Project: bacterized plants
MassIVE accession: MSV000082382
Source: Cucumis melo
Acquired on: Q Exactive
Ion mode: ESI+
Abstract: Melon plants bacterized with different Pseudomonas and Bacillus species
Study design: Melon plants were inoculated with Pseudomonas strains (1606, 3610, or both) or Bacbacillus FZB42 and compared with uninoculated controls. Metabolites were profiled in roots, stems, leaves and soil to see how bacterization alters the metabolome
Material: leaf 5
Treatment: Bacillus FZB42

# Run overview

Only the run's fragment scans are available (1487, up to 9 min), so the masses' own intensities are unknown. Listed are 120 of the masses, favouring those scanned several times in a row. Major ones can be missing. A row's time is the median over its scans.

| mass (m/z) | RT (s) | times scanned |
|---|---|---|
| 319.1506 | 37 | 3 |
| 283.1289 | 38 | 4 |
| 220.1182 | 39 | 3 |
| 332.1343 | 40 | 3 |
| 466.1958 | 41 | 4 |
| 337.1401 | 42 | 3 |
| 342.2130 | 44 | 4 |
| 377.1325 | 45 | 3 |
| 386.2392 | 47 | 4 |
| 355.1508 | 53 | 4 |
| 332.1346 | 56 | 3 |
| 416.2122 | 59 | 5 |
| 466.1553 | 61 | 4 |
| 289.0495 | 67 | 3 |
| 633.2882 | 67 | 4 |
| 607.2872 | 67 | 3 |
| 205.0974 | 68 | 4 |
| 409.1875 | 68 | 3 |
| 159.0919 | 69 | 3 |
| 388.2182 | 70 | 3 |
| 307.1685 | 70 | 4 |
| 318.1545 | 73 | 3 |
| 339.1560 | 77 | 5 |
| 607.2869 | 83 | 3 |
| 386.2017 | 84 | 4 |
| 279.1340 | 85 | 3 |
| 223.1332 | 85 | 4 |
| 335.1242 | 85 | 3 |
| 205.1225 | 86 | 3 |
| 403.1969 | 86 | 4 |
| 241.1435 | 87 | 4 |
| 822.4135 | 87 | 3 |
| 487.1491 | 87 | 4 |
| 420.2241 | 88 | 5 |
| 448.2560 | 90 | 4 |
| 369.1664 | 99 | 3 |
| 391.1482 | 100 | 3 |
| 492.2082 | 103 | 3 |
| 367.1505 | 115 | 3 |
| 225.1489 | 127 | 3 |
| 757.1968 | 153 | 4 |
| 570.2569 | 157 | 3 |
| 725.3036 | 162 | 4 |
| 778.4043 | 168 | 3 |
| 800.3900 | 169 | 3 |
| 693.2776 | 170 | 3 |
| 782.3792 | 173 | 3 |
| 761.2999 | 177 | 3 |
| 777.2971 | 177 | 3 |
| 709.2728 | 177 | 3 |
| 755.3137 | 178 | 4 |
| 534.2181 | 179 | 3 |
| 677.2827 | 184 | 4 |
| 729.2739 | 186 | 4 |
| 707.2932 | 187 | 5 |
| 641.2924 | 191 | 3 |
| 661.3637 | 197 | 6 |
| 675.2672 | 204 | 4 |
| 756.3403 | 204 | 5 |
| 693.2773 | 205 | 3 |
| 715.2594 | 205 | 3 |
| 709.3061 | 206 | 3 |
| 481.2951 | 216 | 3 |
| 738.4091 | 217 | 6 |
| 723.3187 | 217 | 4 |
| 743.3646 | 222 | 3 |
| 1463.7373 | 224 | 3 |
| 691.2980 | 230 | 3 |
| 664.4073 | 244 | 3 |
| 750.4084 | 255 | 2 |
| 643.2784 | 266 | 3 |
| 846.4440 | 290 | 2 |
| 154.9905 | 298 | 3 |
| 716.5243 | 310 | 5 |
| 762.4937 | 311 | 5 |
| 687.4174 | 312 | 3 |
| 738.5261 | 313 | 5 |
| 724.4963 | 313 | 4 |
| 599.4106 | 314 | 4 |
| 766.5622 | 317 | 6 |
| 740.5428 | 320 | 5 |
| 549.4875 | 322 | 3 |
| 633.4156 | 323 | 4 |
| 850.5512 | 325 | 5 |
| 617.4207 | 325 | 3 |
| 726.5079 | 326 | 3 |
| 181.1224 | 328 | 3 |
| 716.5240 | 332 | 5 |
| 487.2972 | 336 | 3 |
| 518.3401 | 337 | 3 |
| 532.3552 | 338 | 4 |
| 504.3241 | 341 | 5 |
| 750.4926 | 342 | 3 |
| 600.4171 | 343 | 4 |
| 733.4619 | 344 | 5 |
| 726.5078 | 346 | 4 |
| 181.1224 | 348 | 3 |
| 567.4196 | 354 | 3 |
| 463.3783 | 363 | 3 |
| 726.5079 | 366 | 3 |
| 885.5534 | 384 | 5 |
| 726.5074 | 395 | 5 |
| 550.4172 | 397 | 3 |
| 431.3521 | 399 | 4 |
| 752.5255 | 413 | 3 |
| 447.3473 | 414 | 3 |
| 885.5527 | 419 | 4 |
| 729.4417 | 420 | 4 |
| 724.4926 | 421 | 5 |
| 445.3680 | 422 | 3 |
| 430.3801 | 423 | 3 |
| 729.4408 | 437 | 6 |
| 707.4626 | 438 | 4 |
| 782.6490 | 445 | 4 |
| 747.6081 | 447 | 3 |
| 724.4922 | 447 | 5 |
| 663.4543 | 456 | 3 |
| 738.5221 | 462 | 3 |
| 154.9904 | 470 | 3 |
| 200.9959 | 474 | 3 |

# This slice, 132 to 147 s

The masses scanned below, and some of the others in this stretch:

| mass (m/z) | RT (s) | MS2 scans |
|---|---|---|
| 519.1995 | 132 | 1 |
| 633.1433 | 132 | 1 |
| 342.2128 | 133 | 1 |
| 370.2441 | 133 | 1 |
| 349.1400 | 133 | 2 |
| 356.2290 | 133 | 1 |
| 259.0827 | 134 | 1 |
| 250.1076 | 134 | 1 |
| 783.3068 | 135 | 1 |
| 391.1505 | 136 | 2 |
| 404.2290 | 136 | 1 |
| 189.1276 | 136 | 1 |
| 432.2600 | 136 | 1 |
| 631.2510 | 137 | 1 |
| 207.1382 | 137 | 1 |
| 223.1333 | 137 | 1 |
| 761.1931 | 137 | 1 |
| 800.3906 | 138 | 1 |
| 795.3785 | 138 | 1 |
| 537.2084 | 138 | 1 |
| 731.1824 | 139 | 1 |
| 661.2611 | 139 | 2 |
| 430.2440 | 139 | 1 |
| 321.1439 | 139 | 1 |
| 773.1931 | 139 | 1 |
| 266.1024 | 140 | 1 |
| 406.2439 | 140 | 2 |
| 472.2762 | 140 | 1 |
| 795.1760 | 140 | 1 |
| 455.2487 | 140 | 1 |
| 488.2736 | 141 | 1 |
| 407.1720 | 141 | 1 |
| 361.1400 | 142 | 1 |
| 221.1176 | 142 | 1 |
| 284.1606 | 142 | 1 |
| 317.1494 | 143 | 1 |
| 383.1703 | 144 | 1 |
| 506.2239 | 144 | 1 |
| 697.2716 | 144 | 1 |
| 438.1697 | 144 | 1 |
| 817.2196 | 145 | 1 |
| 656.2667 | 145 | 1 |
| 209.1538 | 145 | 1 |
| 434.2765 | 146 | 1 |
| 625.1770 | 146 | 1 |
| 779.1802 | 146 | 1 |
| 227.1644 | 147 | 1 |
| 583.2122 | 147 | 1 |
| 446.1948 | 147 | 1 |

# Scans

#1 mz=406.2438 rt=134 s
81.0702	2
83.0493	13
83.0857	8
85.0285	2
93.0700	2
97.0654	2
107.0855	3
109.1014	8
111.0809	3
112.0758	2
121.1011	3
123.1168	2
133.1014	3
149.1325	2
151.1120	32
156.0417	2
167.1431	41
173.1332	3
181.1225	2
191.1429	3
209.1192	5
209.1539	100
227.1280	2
C19H36NO8+; most likely C19H32O8 as [M+NH4]+. No structure assigned.
Peaks:
- m/z 83.0493 C5H7O+
- m/z 83.0857 C6H11+
- m/z 109.1014 C8H13+
- m/z 151.1120 C10H15O+
- m/z 167.1431 C11H19O+
- m/z 209.1539 C13H21O2+

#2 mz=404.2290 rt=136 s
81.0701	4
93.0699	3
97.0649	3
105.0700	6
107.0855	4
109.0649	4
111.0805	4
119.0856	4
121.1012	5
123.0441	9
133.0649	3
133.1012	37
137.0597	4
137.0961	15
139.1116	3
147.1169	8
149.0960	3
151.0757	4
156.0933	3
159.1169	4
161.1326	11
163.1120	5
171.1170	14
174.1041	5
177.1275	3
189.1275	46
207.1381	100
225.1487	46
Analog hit: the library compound | CC(=O)CCC1=C(C)C(OC2OC(CO)C(O)C(O)C2O)C(O)CC1(C)C | [M+NH4]+ | delta -2.0157 | -H2. That gives C19H30O8 ([M+NH4]+). Treat the relationship as a lead only.
Peaks:
- m/z 81.0701 C6H9+
- m/z 93.0699 C7H9+
- m/z 97.0649 C6H9O+
- m/z 105.0700 C8H9+
- m/z 107.0855 C8H11+
- m/z 109.0649 C7H9O+
- m/z 119.0856 C9H11+
- m/z 121.1012 C9H13+
- m/z 133.0649 C9H9O+
- m/z 133.1012 C10H13+
- m/z 147.1169 C11H15+
- m/z 149.0960 C10H13O+
- m/z 161.1326 C12H17+
- m/z 171.1170 C13H15+
- m/z 177.1275 C12H17O+
- m/z 189.1275 C13H17O+
- m/z 207.1381 C13H19O2+
- m/z 225.1487 C13H21O3+

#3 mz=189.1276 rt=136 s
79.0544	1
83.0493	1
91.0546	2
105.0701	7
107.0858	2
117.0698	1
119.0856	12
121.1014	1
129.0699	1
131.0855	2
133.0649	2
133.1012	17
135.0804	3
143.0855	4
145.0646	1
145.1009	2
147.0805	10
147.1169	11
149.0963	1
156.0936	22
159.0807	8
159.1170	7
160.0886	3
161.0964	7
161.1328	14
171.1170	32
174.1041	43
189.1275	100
The ion is C13H17O+.
Peaks:
- m/z 91.0546 C7H7+ (C6H10O lost)
- m/z 105.0701 C8H9+ (C5H8O lost)
- m/z 107.0858 C8H11+ (C5H6O lost)
- m/z 119.0856 C9H11+ (C4H6O lost)
- m/z 133.0649 C9H9O+ (C4H8 lost)
- m/z 133.1012 C10H13+ (C3H4O lost)
- m/z 135.0804 C9H11O+ (C4H6 lost)
- m/z 143.0855 C11H11+ (C2H6O lost)
- m/z 145.1009 C11H13+ (C2H4O lost)
- m/z 147.0805 C10H11O+ (C3H6 lost)
- m/z 147.1169 C11H15+ (C2H2O lost)
- m/z 156.0936 C12H12+•
- m/z 159.0807 C11H11O+ (C2H6 lost)
- m/z 159.1170 C12H15+ (CH2O lost)
- m/z 161.0964 C11H13O+ (C2H4 lost)
- m/z 161.1328 C12H17+ (CO lost)
- m/z 171.1170 C13H15+ (H2O lost)
- m/z 174.1041 C12H14O+•
- m/z 189.1275 C13H17O+ precursor

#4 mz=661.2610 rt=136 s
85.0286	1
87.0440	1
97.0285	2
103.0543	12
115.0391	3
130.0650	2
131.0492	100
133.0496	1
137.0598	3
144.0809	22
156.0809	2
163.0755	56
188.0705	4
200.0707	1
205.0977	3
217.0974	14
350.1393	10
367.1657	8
By mass alone: 144.0809 C10H10N+, 103.0543 C8H7+. Tentative formulas, best first: C32H41N2O13+, score 0.33.

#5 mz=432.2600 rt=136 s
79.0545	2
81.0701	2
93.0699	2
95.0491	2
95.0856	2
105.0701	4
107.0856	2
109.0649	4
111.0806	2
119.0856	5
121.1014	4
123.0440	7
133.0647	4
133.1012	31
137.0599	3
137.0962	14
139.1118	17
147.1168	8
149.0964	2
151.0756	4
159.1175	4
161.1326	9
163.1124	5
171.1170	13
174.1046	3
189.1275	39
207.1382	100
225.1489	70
Tentative formulas, best first: C21H38NO8+, score 0.85. If right, neutral C21H34O8, [M+NH4]+. If C21H38NO8+: assigned product ions: 225.1489 C13H21O3+, 207.1382 C13H19O2+, 189.1275 C13H17O+, 171.1170 C13H15+, 163.1124 C11H15O+, 161.1326 C12H17+, 147.1168 C11H15+, 139.1118 C9H15O+, 137.0962 C9H13O+, 133.1012 C10H13+, 123.0440 C7H7O2+, 121.1014 C9H13+, 119.0856 C9H11+, 105.0701 C8H9+.

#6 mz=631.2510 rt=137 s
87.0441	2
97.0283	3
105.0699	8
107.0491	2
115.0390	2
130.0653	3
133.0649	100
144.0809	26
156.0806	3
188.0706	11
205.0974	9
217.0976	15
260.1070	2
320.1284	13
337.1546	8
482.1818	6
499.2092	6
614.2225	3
By mass alone: 144.0809 C10H10N+, 105.0699 C8H9+. Tentative formulas, best first: C31H39N2O12+, score 0.33; C32H43N2O7S2+, score 0.10.

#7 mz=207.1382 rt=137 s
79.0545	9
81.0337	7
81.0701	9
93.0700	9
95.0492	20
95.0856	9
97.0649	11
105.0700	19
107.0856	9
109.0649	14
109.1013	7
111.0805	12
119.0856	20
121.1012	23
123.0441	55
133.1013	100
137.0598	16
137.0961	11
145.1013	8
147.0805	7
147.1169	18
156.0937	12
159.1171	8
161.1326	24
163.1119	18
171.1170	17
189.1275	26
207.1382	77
The ion is C13H19O2+.
Peaks:
- m/z 79.0545 C6H7+
- m/z 81.0337 C5H5O+
- m/z 81.0701 C6H9+
- m/z 93.0700 C7H9+
- m/z 95.0492 C6H7O+
- m/z 95.0856 C7H11+
- m/z 97.0649 C6H9O+
- m/z 105.0700 C8H9+
- m/z 107.0856 C8H11+
- m/z 109.0649 C7H9O+ (C6H10O lost)
- m/z 109.1013 C8H13+ (C5H6O2 lost)
- m/z 111.0805 C7H11O+ (C6H8O lost)
- m/z 119.0856 C9H11+ (C4H8O2 lost)
- m/z 121.1012 C9H13+ (C4H6O2 lost)
- m/z 123.0441 C7H7O2+ (C6H12 lost)
- m/z 133.1013 C10H13+ (C3H6O2 lost)
- m/z 137.0598 C8H9O2+ (C5H10 lost)
- m/z 137.0961 C9H13O+ (C4H6O lost)
- m/z 145.1013 C11H13+ (C2H6O2 lost)
- m/z 147.0805 C10H11O+ (C3H8O lost)
- m/z 147.1169 C11H15+ (C2H4O2 lost)
- m/z 156.0937 C12H12+•
- m/z 159.1171 C12H15+ (CH4O2 lost)
- m/z 161.1326 C12H17+ (CH2O2 lost)
- m/z 163.1119 C11H15O+ (C2H4O lost)
- m/z 171.1170 C13H15+ (2 H2O lost)
- m/z 189.1275 C13H17O+ (H2O lost)
- m/z 207.1382 C13H19O2+ precursor

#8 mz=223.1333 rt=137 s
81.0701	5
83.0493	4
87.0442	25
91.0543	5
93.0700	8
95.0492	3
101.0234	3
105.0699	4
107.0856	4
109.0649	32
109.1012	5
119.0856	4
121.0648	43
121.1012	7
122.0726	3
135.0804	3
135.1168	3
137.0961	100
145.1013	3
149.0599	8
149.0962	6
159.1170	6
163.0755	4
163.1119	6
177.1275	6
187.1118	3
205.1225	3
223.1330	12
The ion is C13H19O3+.
Peaks:
- m/z 81.0701 C6H9+
- m/z 83.0493 C5H7O+
- m/z 87.0442 C4H7O2+
- m/z 91.0543 C7H7+
- m/z 93.0700 C7H9+
- m/z 107.0856 C8H11+
- m/z 109.0649 C7H9O+
- m/z 109.1012 C8H13+
- m/z 119.0856 C9H11+
- m/z 121.0648 C8H9O+
- m/z 121.1012 C9H13+
- m/z 137.0961 C9H13O+ (C4H6O2 lost)
- m/z 149.0599 C9H9O2+ (C4H10O lost)
- m/z 149.0962 C10H13O+ (C3H6O2 lost)
- m/z 159.1170 C12H15+ (CH2O2 + H2O lost)
- m/z 163.1119 C11H15O+ (C2H4O2 lost)
- m/z 177.1275 C12H17O+ (CH2O2 lost)
- m/z 223.1330 C13H19O3+ precursor

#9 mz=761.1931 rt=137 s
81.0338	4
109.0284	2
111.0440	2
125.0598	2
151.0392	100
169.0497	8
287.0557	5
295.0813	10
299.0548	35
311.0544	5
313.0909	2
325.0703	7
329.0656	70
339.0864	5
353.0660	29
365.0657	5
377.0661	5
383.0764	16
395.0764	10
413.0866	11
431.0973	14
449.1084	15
C35H37O19+; most likely C35H36O19 as [M+H]+. No structure assigned.
Peaks:
- m/z 151.0392 C8H7O3+
- m/z 169.0497 C8H9O4+
- m/z 287.0557 C15H11O6+
- m/z 295.0813 C14H15O7+
- m/z 299.0548 C16H11O6+
- m/z 311.0544 C17H11O6+
- m/z 325.0703 C18H13O6+
- m/z 329.0656 C17H13O7+
- m/z 339.0864 C19H15O6+
- m/z 353.0660 C19H13O7+
- m/z 365.0657 C20H13O7+
- m/z 377.0661 C21H13O7+
- m/z 383.0764 C20H15O8+
- m/z 395.0764 C21H15O8+
- m/z 413.0866 C21H17O9+
- m/z 431.0973 C21H19O10+
- m/z 449.1084 C21H21O11+
Structure candidates for C35H36O19 [M+H]+, most likely first:
- COc1cc(C(=O)OCC2OC(OC3C(c4c(O)cc5oc(-c6ccc(O)c(O)c6)cc(=O)c5c4O)OC(CO)C(O)C3O)C(O)C(O)C2O)ccc1O (in silico), p=16%
- COc1cc(C(=O)OCC2OC(Oc3cc4oc(-c5ccc(O)c(O)c5)cc(=O)c4c(O)c3C3OC(CO)C(O)C(O)C3O)C(O)C(O)C2O)ccc1O (in silico), p=6%
- other, p=78%

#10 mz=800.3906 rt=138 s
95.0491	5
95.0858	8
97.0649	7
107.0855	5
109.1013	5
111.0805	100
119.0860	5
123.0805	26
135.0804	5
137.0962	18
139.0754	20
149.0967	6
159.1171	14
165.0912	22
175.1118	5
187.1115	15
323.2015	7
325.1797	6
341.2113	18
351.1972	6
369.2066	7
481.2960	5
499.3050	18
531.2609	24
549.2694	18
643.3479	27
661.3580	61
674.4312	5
By mass alone: 165.0912 C10H13O2+, 159.1171 C12H15+, 149.0967 C10H13O+, 137.0962 C9H13O+, 135.0804 C9H11O+, 123.0805 C8H11O+, 119.0860 C9H11+, 111.0805 C7H11O+, 109.1013 C8H13+, 97.0649 C6H9O+, 95.0858 C7H11+.

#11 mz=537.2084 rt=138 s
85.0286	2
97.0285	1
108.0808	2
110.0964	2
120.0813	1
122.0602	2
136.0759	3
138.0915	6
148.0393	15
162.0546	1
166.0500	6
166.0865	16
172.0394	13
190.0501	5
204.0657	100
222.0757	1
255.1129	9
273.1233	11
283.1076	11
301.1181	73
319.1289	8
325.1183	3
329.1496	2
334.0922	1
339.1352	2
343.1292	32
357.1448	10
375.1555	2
C25H33N2O11+; most likely C25H32N2O11 as [M+H]+. No structure assigned.
Peaks:
- m/z 138.0915 C8H12NO+
- m/z 148.0393 C8H6NO2+
- m/z 166.0500 C8H8NO3+
- m/z 166.0865 C9H12NO2+
- m/z 172.0394 C10H6NO2+
- m/z 190.0501 C10H8NO3+
- m/z 204.0657 C11H10NO3+
- m/z 255.1129 C15H15N2O2+
- m/z 273.1233 C15H17N2O3+
- m/z 283.1076 C16H15N2O3+
- m/z 301.1181 C16H17N2O4+
- m/z 319.1289 C16H19N2O5+
- m/z 343.1292 C18H19N2O5+
- m/z 357.1448 C19H21N2O5+

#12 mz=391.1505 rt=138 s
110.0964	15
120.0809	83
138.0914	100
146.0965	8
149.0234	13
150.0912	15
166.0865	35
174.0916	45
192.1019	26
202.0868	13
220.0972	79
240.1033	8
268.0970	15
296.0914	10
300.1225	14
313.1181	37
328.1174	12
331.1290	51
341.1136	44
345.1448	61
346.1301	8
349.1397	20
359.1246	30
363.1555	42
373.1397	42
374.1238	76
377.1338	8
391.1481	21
C19H23N2O7+; most likely C19H22N2O7 as [M+H]+. No structure assigned.
Peaks:
- m/z 110.0964 C7H12N+
- m/z 120.0809 C8H10N+
- m/z 138.0914 C8H12NO+
- m/z 146.0965 C10H12N+
- m/z 149.0234 C8H5O3+
- m/z 150.0912 C9H12NO+
- m/z 166.0865 C9H12NO2+
- m/z 174.0916 C11H12NO+
- m/z 192.1019 C11H14NO2+
- m/z 202.0868 C12H12NO2+
- m/z 220.0972 C12H14NO3+
- m/z 268.0970 C16H14NO3+
- m/z 296.0914 C17H14NO4+
- m/z 300.1225 C17H18NO4+ (C2H5NO3 lost)
- m/z 313.1181 C17H17N2O4+ (C2H6O3 lost)
- m/z 328.1174 C18H18NO5+ (CH5NO2 lost)
- m/z 331.1290 C17H19N2O5+ (C2H4O2 lost)
- m/z 341.1136 C18H17N2O5+
- m/z 345.1448 C18H21N2O5+ (CH2O2 lost)
- m/z 349.1397 C17H21N2O6+ (C2H2O lost)
- m/z 359.1246 C18H19N2O6+ (CH4O lost)
- m/z 363.1555 C18H23N2O6+ (CO lost)
- m/z 373.1397 C19H21N2O6+ (H2O lost)
- m/z 374.1238 C19H20NO7+ (NH3 lost)
- m/z 377.1338 C18H21N2O7+ (CH2 lost)
- m/z 391.1481 C19H23N2O7+ precursor

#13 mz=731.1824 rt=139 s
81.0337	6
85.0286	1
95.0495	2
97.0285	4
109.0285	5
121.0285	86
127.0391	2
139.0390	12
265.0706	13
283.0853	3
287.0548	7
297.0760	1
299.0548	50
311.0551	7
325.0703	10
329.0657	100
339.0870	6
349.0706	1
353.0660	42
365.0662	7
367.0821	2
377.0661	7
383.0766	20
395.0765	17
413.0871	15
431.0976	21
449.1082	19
C34H35O18+; most likely C34H34O18 as [M+H]+. No structure assigned. Likely class: Flavonoids.
Peaks:
- m/z 81.0337 C5H5O+
- m/z 97.0285 C5H5O2+
- m/z 109.0285 C6H5O2+
- m/z 121.0285 C7H5O2+
- m/z 139.0390 C7H7O3+
- m/z 265.0706 C13H13O6+
- m/z 287.0548 C15H11O6+
- m/z 299.0548 C16H11O6+
- m/z 311.0551 C17H11O6+
- m/z 325.0703 C18H13O6+
- m/z 329.0657 C17H13O7+
- m/z 339.0870 C19H15O6+
- m/z 353.0660 C19H13O7+
- m/z 365.0662 C20H13O7+
- m/z 377.0661 C21H13O7+
- m/z 383.0766 C20H15O8+
- m/z 395.0765 C21H15O8+
- m/z 413.0871 C21H17O9+
- m/z 431.0976 C21H19O10+
- m/z 449.1082 C21H21O11+

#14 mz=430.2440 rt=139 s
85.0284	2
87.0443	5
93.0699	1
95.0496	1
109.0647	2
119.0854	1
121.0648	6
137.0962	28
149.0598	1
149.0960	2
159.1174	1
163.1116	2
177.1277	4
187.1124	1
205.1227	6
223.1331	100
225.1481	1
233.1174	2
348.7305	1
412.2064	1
Tentative composition C21H36NO8+.
Peaks:
- m/z 87.0443 C4H7O2+
- m/z 121.0648 C8H9O+
- m/z 137.0962 C9H13O+
- m/z 205.1227 C13H17O2+
- m/z 223.1331 C13H19O3+

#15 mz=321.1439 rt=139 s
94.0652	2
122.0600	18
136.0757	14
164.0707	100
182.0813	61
The ion is C16H21N2O5+.
Peaks:
- m/z 122.0600 C7H8NO+
- m/z 136.0757 C8H10NO+
- m/z 164.0707 C9H10NO2+
- m/z 182.0813 C9H12NO3+

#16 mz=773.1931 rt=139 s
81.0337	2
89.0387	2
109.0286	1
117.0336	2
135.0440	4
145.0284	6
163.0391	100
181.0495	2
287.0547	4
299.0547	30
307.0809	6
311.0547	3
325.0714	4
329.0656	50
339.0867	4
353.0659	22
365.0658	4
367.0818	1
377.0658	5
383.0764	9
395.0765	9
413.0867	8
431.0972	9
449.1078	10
C36H37O19+; most likely C36H36O19 as [M+H]+. No structure assigned.
Peaks:
- m/z 135.0440 C8H7O2+
- m/z 145.0284 C9H5O2+
- m/z 163.0391 C9H7O3+
- m/z 299.0547 C16H11O6+
- m/z 307.0809 C15H15O7+
- m/z 329.0656 C17H13O7+
- m/z 353.0659 C19H13O7+
- m/z 377.0658 C21H13O7+
- m/z 383.0764 C20H15O8+
- m/z 395.0765 C21H15O8+
- m/z 413.0867 C21H17O9+
- m/z 431.0972 C21H19O10+
- m/z 449.1078 C21H21O11+
Structure candidates for C36H36O19 [M+H]+, most likely first:
- O=C(C=Cc1ccc(O)c(O)c1)OCC1OC(OC2C(c3c(O)cc4oc(-c5ccc(O)c(O)c5)cc(=O)c4c3O)OC(CO)C(O)C2O)C(O)C(O)C1O (in silico), p=14%
- O=C(C=Cc1ccc(O)c(O)c1)OCC1OC(Oc2cc3oc(-c4ccc(O)c(O)c4)cc(=O)c3c(O)c2C2OC(CO)C(O)C(O)C2O)C(O)C(O)C1O (in silico), p=6%
- other, p=80%

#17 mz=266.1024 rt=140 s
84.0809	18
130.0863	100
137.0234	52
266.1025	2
C13H16NO5+; most likely C13H15NO5 as [M+H]+. No structure assigned.
Peaks:
- m/z 84.0809 C5H10N+
- m/z 130.0863 C6H12NO2+
- m/z 137.0234 C7H5O3+
- m/z 266.1025 C13H16NO5+ precursor
Structure candidates for C13H15NO5 [M+H]+, most likely first:
- 1-(2,4-dihydroxybenzoyl)piperidine-2-carboxylic acid, O=C(O)C1CCCCN1C(=O)c1ccc(O)cc1O, p=16%
- 1-(2,5-dihydroxybenzoyl)piperidine-2-carboxylic acid, O=C(O)C1CCCCN1C(=O)c1cc(O)ccc1O, p=4%
- CC1(C(=O)O)CCCN1C(=O)c1ccc(O)cc1O, p=4%
- 1-(2,3-dihydroxybenzoyl)piperidine-2-carboxylic acid, O=C(O)C1CCCCN1C(=O)c1cccc(O)c1O, p=4%
- other, p=72%

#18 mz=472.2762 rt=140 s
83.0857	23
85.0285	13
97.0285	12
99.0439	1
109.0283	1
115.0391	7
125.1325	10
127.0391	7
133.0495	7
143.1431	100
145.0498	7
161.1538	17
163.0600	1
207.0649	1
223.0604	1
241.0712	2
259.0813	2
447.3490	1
C20H42NO11+; most likely C20H38O11 as [M+NH4]+. No structure assigned. Likely class: Fatty Acyls.
Peaks:
- m/z 83.0857 C6H11+
- m/z 85.0285 C4H5O2+
- m/z 97.0285 C5H5O2+
- m/z 115.0391 C5H7O3+
- m/z 125.1325 C9H17+
- m/z 127.0391 C6H7O3+
- m/z 133.0495 C5H9O4+
- m/z 143.1431 C9H19O+
- m/z 145.0498 C6H9O4+
- m/z 161.1538 C9H21O2+

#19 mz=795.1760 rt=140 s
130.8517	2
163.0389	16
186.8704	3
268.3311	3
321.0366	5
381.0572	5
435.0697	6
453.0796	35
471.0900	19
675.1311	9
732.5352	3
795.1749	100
Appears at about the same time as scan 16, and the two masses fit one molecule, C36H36O19, as [M+H]+ there and [M+Na]+ here. That would make the ion C36H36NaO19+.
Peaks:
- m/z 163.0389 C9H7O3+
- m/z 321.0366 C16H10NaO6+
- m/z 381.0572 C18H14NaO8+
- m/z 435.0697 C21H16NaO9+
- m/z 453.0796 C21H18NaO10+
- m/z 471.0900 C21H20NaO11+
- m/z 675.1311 C32H28NaO15+
- m/z 795.1749 C36H36NaO19+ precursor
Structure candidates for C36H36O19 [M+Na]+, most likely first:
- O=C(C=Cc1ccc(O)c(O)c1)OCC1OC(OC2C(c3c(O)cc4oc(-c5ccc(O)c(O)c5)cc(=O)c4c3O)OC(CO)C(O)C2O)C(O)C(O)C1O (in silico), p=18%
- O=C(C=Cc1ccc(O)c(O)c1)OCC1OC(Oc2cc3oc(-c4ccc(O)c(O)c4)cc(=O)c3c(O)c2C2OC(CO)C(O)C(O)C2O)C(O)C(O)C1O (in silico), p=3%
- other, p=79%

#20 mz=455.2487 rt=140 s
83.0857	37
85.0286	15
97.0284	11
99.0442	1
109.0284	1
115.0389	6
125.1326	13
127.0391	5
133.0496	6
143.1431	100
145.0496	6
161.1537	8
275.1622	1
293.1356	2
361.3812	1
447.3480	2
Comes out with scan 18, and together they fit one molecule, C20H38O11, as [M+NH4]+ there and [M+H]+ here. The ion is then C20H39O11+.
Peaks:
- m/z 83.0857 C6H11+
- m/z 85.0286 C4H5O2+
- m/z 97.0284 C5H5O2+
- m/z 115.0389 C5H7O3+
- m/z 125.1326 C9H17+
- m/z 127.0391 C6H7O3+
- m/z 133.0496 C5H9O4+
- m/z 143.1431 C9H19O+
- m/z 145.0496 C6H9O4+
- m/z 161.1537 C9H21O2+

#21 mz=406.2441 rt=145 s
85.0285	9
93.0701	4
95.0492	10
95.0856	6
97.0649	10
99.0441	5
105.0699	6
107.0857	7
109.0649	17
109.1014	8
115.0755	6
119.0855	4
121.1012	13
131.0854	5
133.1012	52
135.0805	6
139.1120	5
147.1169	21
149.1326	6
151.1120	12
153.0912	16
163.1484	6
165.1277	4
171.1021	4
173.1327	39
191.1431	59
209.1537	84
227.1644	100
C19H36NO8+; most likely C19H32O8 as [M+NH4]+. No structure assigned.
Peaks:
- m/z 85.0285 C4H5O2+
- m/z 95.0492 C6H7O+
- m/z 95.0856 C7H11+
- m/z 97.0649 C6H9O+
- m/z 99.0441 C5H7O2+
- m/z 105.0699 C8H9+
- m/z 107.0857 C8H11+
- m/z 109.0649 C7H9O+
- m/z 109.1014 C8H13+
- m/z 115.0755 C6H11O2+
- m/z 121.1012 C9H13+
- m/z 131.0854 C10H11+
- m/z 133.1012 C10H13+
- m/z 135.0805 C9H11O+
- m/z 139.1120 C9H15O+
- m/z 147.1169 C11H15+
- m/z 149.1326 C11H17+
- m/z 151.1120 C10H15O+
- m/z 153.0912 C9H13O2+
- m/z 163.1484 C12H19+
- m/z 165.1277 C11H17O+
- m/z 171.1021 C9H15O3+
- m/z 173.1327 C13H17+
- m/z 191.1431 C13H19O+
- m/z 209.1537 C13H21O2+
- m/z 227.1644 C13H23O3+

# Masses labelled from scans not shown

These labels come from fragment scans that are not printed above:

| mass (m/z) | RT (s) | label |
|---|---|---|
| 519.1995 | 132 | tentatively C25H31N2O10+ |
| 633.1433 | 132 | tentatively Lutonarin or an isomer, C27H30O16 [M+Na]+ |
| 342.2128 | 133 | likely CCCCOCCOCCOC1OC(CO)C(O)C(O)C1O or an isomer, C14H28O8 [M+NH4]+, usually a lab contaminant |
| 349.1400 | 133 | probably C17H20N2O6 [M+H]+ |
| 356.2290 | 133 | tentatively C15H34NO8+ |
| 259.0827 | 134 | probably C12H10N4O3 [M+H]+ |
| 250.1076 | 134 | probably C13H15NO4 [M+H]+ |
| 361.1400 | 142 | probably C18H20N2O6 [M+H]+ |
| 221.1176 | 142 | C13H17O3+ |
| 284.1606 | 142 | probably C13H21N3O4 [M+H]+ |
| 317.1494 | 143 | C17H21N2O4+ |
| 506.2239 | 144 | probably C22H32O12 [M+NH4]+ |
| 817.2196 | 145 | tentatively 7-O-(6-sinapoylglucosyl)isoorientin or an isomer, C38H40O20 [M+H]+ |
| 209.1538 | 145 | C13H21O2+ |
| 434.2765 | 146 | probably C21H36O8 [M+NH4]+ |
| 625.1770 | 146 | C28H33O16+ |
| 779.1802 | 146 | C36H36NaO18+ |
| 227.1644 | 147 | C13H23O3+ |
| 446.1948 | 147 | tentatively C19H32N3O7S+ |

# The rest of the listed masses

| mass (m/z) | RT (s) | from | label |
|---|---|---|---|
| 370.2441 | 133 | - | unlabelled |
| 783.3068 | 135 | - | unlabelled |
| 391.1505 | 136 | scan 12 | probably C19H22N2O7 [M+H]+ |
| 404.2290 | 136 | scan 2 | probably C19H30O8 [M+NH4]+ |
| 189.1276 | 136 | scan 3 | C13H17O+ |
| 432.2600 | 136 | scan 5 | unlabelled |
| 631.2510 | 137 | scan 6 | unlabelled |
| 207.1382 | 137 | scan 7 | C13H19O2+ |
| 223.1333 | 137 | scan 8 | C13H19O3+ |
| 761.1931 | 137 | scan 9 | probably C35H36O19 [M+H]+ |
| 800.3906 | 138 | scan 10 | unlabelled |
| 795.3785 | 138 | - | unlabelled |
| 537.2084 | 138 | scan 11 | probably C25H32N2O11 [M+H]+ |
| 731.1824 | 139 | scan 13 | probably C34H34O18 [M+H]+ |
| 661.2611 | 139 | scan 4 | unlabelled |
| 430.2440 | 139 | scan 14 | tentatively C21H36NO8+ |
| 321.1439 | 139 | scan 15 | C16H21N2O5+ |
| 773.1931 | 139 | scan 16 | probably C36H36O19 [M+H]+ |
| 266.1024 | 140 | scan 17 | probably C13H15NO5 [M+H]+ |
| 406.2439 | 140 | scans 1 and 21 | probably C19H32O8 [M+NH4]+ |
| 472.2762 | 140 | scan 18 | probably C20H38O11 [M+NH4]+ |
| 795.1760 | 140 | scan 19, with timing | probably [M+Na]+ of the molecule that gives 773.1931 (C36H36O19) |
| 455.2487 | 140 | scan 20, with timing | probably [M+H]+ of the molecule that gives 472.2762 (C20H38O11) |
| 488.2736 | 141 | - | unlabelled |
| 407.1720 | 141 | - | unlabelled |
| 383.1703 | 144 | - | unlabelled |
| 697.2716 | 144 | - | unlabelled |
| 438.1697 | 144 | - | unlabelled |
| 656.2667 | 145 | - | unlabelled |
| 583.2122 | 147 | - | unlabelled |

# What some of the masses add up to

- At 139 s, 2 masses probably come from one molecule, C36H36O19: 773.1931 [M+H]+ and 795.1760 [M+Na]+.
- At 140 s, 2 masses probably come from one molecule, C20H38O11: 472.2762 [M+NH4]+ and 455.2487 [M+H]+.